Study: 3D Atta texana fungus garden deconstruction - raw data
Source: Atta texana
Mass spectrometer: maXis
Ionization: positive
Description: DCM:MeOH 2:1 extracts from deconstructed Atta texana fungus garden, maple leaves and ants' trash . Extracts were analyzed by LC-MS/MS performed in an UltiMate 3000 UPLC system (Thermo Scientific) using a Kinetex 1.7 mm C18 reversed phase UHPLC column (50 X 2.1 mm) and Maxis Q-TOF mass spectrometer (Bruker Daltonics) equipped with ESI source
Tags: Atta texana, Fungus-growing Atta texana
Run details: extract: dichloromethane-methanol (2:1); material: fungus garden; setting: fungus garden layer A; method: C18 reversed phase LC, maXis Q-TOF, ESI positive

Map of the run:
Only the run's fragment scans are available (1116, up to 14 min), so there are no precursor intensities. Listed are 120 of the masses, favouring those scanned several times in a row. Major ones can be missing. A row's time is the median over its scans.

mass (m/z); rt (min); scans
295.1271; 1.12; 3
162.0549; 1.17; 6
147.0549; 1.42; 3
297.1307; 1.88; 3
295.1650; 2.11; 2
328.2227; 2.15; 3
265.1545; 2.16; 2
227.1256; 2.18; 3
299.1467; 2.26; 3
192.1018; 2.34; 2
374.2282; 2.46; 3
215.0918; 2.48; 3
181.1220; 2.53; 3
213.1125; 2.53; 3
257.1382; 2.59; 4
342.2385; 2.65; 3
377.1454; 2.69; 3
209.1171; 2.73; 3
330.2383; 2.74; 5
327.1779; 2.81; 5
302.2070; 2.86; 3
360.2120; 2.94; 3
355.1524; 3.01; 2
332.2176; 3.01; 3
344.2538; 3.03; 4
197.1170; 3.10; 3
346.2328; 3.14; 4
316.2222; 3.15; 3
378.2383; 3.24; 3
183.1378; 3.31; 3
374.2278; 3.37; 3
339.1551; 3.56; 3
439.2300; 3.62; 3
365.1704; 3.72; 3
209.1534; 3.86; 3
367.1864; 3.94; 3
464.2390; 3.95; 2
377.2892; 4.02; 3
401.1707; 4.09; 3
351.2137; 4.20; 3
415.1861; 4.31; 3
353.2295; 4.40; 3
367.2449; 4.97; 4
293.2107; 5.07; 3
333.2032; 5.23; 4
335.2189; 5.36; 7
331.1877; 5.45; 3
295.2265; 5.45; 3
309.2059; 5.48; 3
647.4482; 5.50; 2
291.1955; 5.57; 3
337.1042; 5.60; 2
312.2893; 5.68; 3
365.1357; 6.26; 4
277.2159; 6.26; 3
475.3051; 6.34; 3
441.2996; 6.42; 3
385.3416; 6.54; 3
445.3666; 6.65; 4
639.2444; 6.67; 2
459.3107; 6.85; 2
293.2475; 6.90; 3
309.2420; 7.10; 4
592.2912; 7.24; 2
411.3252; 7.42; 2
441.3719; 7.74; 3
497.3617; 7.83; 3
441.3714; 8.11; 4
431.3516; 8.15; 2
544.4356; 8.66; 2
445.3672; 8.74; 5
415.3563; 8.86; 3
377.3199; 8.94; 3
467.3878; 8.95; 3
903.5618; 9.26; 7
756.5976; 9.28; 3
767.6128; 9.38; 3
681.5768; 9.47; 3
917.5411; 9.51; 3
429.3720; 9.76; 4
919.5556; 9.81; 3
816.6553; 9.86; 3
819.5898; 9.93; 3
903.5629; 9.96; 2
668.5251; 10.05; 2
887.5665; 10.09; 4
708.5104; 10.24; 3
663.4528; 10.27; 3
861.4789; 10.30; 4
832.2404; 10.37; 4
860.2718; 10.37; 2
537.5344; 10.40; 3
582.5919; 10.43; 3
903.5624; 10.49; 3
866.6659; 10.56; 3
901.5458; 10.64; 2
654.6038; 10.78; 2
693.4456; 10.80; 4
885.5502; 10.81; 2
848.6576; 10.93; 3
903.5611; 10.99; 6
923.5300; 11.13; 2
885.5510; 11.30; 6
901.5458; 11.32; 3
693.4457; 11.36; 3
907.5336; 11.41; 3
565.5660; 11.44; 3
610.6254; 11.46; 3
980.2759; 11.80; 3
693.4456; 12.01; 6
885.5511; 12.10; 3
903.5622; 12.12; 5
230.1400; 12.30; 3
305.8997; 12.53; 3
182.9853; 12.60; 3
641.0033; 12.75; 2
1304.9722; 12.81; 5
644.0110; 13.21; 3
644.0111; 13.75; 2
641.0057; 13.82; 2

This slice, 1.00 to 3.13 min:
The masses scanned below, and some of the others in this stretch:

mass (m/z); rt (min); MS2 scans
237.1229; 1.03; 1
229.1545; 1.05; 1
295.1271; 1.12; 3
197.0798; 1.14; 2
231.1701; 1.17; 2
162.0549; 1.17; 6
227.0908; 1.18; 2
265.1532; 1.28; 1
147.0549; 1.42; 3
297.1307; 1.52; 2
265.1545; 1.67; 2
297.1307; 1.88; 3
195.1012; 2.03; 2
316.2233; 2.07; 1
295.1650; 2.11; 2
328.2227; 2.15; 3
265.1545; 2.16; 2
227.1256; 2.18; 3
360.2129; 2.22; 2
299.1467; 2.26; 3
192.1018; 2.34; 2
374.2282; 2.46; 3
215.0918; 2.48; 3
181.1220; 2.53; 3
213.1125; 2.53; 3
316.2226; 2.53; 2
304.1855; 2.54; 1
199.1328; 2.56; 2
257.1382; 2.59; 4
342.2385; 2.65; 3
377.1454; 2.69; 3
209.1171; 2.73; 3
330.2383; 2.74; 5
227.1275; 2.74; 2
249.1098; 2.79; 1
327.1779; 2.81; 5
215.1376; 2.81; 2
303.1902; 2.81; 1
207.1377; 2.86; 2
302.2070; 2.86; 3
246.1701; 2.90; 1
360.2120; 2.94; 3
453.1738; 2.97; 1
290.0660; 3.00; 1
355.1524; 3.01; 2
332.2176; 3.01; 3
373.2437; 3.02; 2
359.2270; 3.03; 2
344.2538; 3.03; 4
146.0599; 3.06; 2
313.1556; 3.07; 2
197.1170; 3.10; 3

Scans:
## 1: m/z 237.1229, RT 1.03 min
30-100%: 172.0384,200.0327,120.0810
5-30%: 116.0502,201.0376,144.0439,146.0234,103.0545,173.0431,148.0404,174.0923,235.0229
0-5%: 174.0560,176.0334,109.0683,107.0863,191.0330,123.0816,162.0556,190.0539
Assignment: Low-mass fragments fit 120.0810 C8H10N+, 103.0545 C8H7+. No confident formula. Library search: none.

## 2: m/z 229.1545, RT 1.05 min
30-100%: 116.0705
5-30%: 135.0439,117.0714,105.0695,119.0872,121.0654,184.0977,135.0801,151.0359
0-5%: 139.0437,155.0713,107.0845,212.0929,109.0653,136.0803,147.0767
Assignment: Likely formula C11H20N2O3 ([M+H]+, ion C11H21N2O3+). Estimated probability 0.82. Likely class: Carboxylic acids and derivatives.
Fragment ions: m/z 105.0695 C8H9+; m/z 107.0845 C8H11+; m/z 109.0653 C7H9O+; m/z 116.0705 C5H10NO2+; m/z 121.0654 C8H9O+; m/z 135.0801 C9H11O+; m/z 147.0767 C5H11N2O3+ (C6H10 lost)

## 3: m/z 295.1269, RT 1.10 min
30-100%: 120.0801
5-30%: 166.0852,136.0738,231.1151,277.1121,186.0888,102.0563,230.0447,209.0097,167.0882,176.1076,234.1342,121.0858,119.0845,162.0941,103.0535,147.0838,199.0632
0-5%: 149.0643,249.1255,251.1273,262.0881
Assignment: Losses from the precursor: C5H7NO3 to 166.0852. Low-mass fragments fit 120.0801 C8H10N+, 103.0535 C8H7+. No confident formula. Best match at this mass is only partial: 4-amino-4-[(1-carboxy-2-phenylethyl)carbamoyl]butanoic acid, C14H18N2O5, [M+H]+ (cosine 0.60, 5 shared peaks).

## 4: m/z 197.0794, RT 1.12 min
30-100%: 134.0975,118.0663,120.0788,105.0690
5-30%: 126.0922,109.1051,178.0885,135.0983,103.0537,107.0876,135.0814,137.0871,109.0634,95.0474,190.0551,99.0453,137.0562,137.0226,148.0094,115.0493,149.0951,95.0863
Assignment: Low-mass fragments fit 105.0690 C8H9+, 103.0537 C8H7+. No confident formula. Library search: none.

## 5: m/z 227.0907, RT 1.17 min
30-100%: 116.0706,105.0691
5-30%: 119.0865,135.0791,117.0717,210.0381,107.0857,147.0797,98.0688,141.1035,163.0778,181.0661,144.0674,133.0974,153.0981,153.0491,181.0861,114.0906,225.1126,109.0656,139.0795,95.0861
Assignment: Ion formula probably C11H15O5+. Much of the strong signal is not assigned to this ion.

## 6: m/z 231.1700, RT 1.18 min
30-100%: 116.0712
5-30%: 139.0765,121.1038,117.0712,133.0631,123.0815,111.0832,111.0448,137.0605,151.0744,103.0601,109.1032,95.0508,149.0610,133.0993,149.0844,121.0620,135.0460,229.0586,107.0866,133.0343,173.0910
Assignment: Ion formula probably C11H23N2O3+.

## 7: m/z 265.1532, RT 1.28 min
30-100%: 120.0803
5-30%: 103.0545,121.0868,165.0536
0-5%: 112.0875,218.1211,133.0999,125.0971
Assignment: Ion formula probably C14H21N2O3+. Estimated probability 0.52. Likely class: Carboxylic acids and derivatives.
Fragment ions: m/z 103.0545 C8H7+; m/z 120.0803 C8H10N+; m/z 165.0536 C9H9O3+

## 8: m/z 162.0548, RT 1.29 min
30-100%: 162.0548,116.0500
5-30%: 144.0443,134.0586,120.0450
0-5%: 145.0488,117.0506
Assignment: Likely formula C9H7NO2 ([M+H]+, ion C9H8NO2+). This scan alone may not settle the call. Estimated probability 0.92.
Fragment ions: m/z 116.0500 C8H6N+ (CH2O2 lost); m/z 120.0450 C7H6NO+ (C2H2O lost); m/z 144.0443 C9H6NO+ (H2O lost); m/z 162.0548 C9H8NO2+ (precursor)
Possible structures for C9H7NO2 [M+H]+ (probability): 2,8-Quinolinediol, O=c1ccc2cccc(O)c2[nH]1 0.26; 3-hydroxy-1H-quinolin-2-one, O=c1[nH]c2ccccc2cc1O 0.07; 2,4-Quinolinediol, Oc1cc(O)c2ccccc2n1 0.04; other 0.63

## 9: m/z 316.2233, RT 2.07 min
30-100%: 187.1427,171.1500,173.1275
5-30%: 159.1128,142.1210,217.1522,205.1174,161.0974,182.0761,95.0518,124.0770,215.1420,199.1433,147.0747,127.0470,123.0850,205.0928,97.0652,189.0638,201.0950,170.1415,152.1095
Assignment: Low-mass fragments fit 159.1128 C7H15N2O2+, 97.0652 C6H9O+. No confident formula. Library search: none.

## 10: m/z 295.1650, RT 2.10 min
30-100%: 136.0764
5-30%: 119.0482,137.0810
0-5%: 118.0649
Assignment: Likely formula C15H22N2O4 ([M+H]+, ion C15H23N2O4+). Estimated probability 0.92. Likely class: Carboxylic acids and derivatives.
Fragment ions: m/z 118.0649 C8H8N+; m/z 119.0482 C8H7O+; m/z 136.0764 C8H10NO+

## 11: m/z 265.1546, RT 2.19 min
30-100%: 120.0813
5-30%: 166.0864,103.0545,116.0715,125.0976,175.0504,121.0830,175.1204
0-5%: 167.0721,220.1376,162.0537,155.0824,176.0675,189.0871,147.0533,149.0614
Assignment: Likely formula C14H20N2O3 ([M+H]+, ion C14H21N2O3+). Estimated probability 0.96. Likely class: Carboxylic acids and derivatives.
Fragment ions: m/z 103.0545 C8H7+; m/z 116.0715 C5H10NO2+; m/z 120.0813 C8H10N+; m/z 166.0864 C9H12NO2+ (C5H9NO lost)

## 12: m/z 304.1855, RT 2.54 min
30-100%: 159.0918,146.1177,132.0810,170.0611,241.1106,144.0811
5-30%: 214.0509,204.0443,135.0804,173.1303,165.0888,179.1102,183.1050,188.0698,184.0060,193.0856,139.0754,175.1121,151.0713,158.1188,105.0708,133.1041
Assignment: Low-mass fragments fit 159.0918 C10H11N2+, 146.1177 C7H16NO2+, 144.0811 C10H10N+, 132.0810 C9H10N+. Formula candidates: C13H26N3O5+ 0.09. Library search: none.

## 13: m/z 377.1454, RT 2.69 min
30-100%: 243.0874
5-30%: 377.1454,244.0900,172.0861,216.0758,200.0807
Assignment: Level 3: C17H20N4O6 | [M+H]+ | Riboflavin or isomer | Cc1cc2nc3c(=O)[nH]c(=O)nc-3n(CC(O)C(O)C(O)CO)c2cc1C. (Organoheterocyclic compounds / Pteridines and derivatives).
Fragment ions: m/z 172.0861 C10H10N3+; m/z 200.0807 C11H10N3O+; m/z 216.0758 C11H10N3O2+; m/z 243.0874 C12H11N4O2+; m/z 377.1454 C17H21N4O6+ (precursor)

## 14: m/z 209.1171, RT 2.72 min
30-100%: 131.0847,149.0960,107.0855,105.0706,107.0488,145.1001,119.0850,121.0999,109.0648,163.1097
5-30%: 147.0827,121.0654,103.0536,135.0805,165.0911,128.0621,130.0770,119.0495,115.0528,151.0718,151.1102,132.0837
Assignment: Composition C12H17O3+; not identified further. Estimated probability 1.00.
Fragment ions: m/z 103.0536 C8H7+; m/z 105.0706 C8H9+; m/z 107.0488 C7H7O+; m/z 107.0855 C8H11+; m/z 109.0648 C7H9O+; m/z 119.0495 C8H7O+ (C4H10O2 lost); m/z 119.0850 C9H11+ (C3H6O3 lost); m/z 121.0654 C8H9O+ (C4H8O2 lost); m/z 128.0621 C10H8+•; m/z 130.0770 C10H10+•; m/z 131.0847 C10H11+ (C2H6O3 lost); m/z 135.0805 C9H11O+ (C3H6O2 lost); m/z 149.0960 C10H13O+ (C2H4O2 lost); m/z 165.0911 C10H13O2+ (C2H4O lost)

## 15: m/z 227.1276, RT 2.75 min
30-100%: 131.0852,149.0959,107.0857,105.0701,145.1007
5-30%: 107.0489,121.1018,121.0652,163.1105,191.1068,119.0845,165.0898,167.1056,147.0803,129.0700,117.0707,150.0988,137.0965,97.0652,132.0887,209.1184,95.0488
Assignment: Tentative: 12-hydroxyjasmonic acid (C12H18O4, [M+H]+), O=C(O)CC1CCC(=O)C1CC=CCCO, or a close isomer. (Lipids and lipid-like molecules / Fatty Acyls).
Fragment ions: m/z 95.0488 C6H7O+; m/z 97.0652 C6H9O+; m/z 105.0701 C8H9+; m/z 107.0489 C7H7O+; m/z 107.0857 C8H11+; m/z 117.0707 C9H9+; m/z 119.0845 C9H11+; m/z 121.0652 C8H9O+; m/z 129.0700 C10H9+; m/z 131.0852 C10H11+; m/z 137.0965 C9H13O+ (C3H6O3 lost); m/z 147.0803 C10H11O+; m/z 149.0959 C10H13O+ (C2H6O3 lost); m/z 167.1056 C10H15O2+ (C2H4O2 lost); m/z 191.1068 C12H15O2+ (2 H2O lost)

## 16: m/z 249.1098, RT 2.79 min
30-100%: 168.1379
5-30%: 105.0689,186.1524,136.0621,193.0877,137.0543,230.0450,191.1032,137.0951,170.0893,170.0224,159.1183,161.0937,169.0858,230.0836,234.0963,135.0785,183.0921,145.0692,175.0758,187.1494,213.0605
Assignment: Appears at about the same time as scan 15, and the two masses fit one molecule, C12H18O4, as [M+H]+ there and [M+Na]+ here. That would make the ion C12H18NaO4+.

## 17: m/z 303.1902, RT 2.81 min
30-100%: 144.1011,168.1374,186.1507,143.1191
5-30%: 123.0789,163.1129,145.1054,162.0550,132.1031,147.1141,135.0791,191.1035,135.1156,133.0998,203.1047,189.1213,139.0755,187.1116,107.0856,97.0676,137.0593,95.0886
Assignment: Low-mass fragments fit 107.0856 C8H11+. No confident formula. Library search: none.

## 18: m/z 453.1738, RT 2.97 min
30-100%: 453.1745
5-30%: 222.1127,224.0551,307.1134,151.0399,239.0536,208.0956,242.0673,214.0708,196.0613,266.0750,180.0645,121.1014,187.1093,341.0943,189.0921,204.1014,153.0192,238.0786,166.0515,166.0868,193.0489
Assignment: Ion formula probably C20H30NaO10+. This scan alone may not settle the call.

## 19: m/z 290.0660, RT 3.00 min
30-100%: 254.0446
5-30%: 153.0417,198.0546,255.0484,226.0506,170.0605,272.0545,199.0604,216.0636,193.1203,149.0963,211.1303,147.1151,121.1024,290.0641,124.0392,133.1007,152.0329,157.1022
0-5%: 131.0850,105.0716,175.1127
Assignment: Likely formula C14H11NO6 ([M+H]+, ion C14H12NO6+). Estimated probability 0.96. Likely class: Benzene and substituted derivatives.
Fragment ions: m/z 124.0392 C6H6NO2+; m/z 153.0417 C7H7NO3+•; m/z 170.0605 C11H8NO+; m/z 198.0546 C12H8NO2+ (C2H4O4 lost); m/z 226.0506 C13H8NO3+ (CH2O2 + H2O lost); m/z 254.0446 C14H8NO4+ (2 H2O lost); m/z 272.0545 C14H10NO5+ (H2O lost); m/z 290.0641 C14H12NO6+ (precursor)
Possible structures for C14H11NO6 [M+H]+ (probability): 5-(3-carboxy-4-hydroxyanilino)-2-hydroxybenzoic acid, O=C(O)c1cc(Nc2ccc(O)c(C(=O)O)c2)ccc1O 0.18; other 0.82

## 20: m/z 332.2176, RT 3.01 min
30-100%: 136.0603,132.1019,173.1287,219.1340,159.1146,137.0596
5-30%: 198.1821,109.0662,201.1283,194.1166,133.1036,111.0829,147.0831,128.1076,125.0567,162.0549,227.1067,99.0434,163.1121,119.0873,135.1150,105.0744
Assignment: Composition C15H30N3O5+; not identified further.

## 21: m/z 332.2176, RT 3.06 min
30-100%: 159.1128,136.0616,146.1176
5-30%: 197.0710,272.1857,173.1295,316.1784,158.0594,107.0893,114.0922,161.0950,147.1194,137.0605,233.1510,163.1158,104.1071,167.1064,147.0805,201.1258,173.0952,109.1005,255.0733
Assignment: Ion formula probably C15H30N3O5+. Estimated probability 0.60.
Fragment ions: m/z 104.1071 C5H14NO+; m/z 109.1005 C8H13+; m/z 114.0922 C6H12NO+; m/z 137.0605 C8H9O2+; m/z 146.1176 C7H16NO2+; m/z 147.0805 C10H11O+; m/z 158.0594 C10H8NO+; m/z 159.1128 C7H15N2O2+; m/z 167.1064 C10H15O2+; m/z 173.0952 C12H13O+; m/z 272.1857 C14H26NO4+ (CH4N2O lost)

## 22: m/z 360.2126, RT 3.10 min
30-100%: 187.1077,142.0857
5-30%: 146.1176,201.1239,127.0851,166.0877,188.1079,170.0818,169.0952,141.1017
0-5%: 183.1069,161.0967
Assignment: Ion formula probably C16H30N3O6+. This scan alone may not settle the call. Estimated probability 0.79.
Fragment ions: m/z 141.1017 C7H13N2O+; m/z 142.0857 C7H12NO2+; m/z 146.1176 C7H16NO2+; m/z 161.0967 C11H13O+; m/z 170.0818 C8H12NO3+; m/z 187.1077 C8H15N2O3+; m/z 201.1239 C9H17N2O3+

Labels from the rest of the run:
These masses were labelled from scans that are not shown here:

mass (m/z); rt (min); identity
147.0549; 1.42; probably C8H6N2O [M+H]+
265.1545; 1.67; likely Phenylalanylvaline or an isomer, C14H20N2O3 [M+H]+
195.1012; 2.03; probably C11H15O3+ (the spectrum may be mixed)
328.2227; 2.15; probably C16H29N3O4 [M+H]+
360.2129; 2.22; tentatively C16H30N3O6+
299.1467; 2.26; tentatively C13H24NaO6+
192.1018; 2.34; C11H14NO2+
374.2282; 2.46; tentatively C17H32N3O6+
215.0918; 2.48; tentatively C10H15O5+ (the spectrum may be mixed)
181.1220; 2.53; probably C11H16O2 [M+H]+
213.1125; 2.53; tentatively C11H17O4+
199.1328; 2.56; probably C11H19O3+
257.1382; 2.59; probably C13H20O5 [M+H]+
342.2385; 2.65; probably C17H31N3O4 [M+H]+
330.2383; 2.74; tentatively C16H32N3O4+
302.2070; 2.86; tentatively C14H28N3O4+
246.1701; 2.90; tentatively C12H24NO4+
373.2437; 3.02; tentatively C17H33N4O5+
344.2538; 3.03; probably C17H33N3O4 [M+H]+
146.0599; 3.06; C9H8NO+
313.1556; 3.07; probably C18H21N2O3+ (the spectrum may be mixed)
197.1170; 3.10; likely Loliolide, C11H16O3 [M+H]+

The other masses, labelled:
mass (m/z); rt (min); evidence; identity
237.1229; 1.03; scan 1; not assigned
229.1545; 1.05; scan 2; probably C11H20N2O3 [M+H]+
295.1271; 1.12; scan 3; not assigned
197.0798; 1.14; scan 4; not assigned
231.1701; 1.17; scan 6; tentatively C11H23N2O3+
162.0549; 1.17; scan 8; probably C9H7NO2 [M+H]+
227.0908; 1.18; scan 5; tentatively C11H15O5+ (the spectrum may be mixed)
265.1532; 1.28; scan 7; tentatively C14H21N2O3+
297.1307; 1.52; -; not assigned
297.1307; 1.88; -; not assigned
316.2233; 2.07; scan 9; not assigned
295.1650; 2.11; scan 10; probably C15H22N2O4 [M+H]+
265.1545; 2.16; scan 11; probably C14H20N2O3 [M+H]+
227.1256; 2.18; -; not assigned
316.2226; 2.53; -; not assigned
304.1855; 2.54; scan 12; not assigned
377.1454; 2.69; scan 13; tentatively Riboflavin or an isomer, C17H20N4O6 [M+H]+
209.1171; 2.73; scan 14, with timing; probably [M+H-H2O]+ of the molecule that gives 227.1275 (tentatively 12-hydroxyjasmonic acid or an isomer)
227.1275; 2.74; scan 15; tentatively 12-hydroxyjasmonic acid or an isomer, C12H18O4 [M+H]+
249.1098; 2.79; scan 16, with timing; probably [M+Na]+ of the molecule that gives 227.1275 (tentatively 12-hydroxyjasmonic acid or an isomer)
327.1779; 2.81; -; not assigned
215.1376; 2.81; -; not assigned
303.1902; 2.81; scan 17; not assigned
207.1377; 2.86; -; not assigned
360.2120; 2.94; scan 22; tentatively C16H30N3O6+
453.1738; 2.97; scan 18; tentatively C20H30NaO10+
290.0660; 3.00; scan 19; probably C14H11NO6 [M+H]+
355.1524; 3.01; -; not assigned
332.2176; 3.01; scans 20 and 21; probably C15H30N3O5+
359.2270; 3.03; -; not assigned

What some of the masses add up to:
- At 2.74 min, 3 masses probably come from one molecule, tentatively 12-hydroxyjasmonic acid or an isomer (C12H18O4): 227.1275 [M+H]+, 249.1098 [M+Na]+ and 209.1171 [M+H-H2O]+.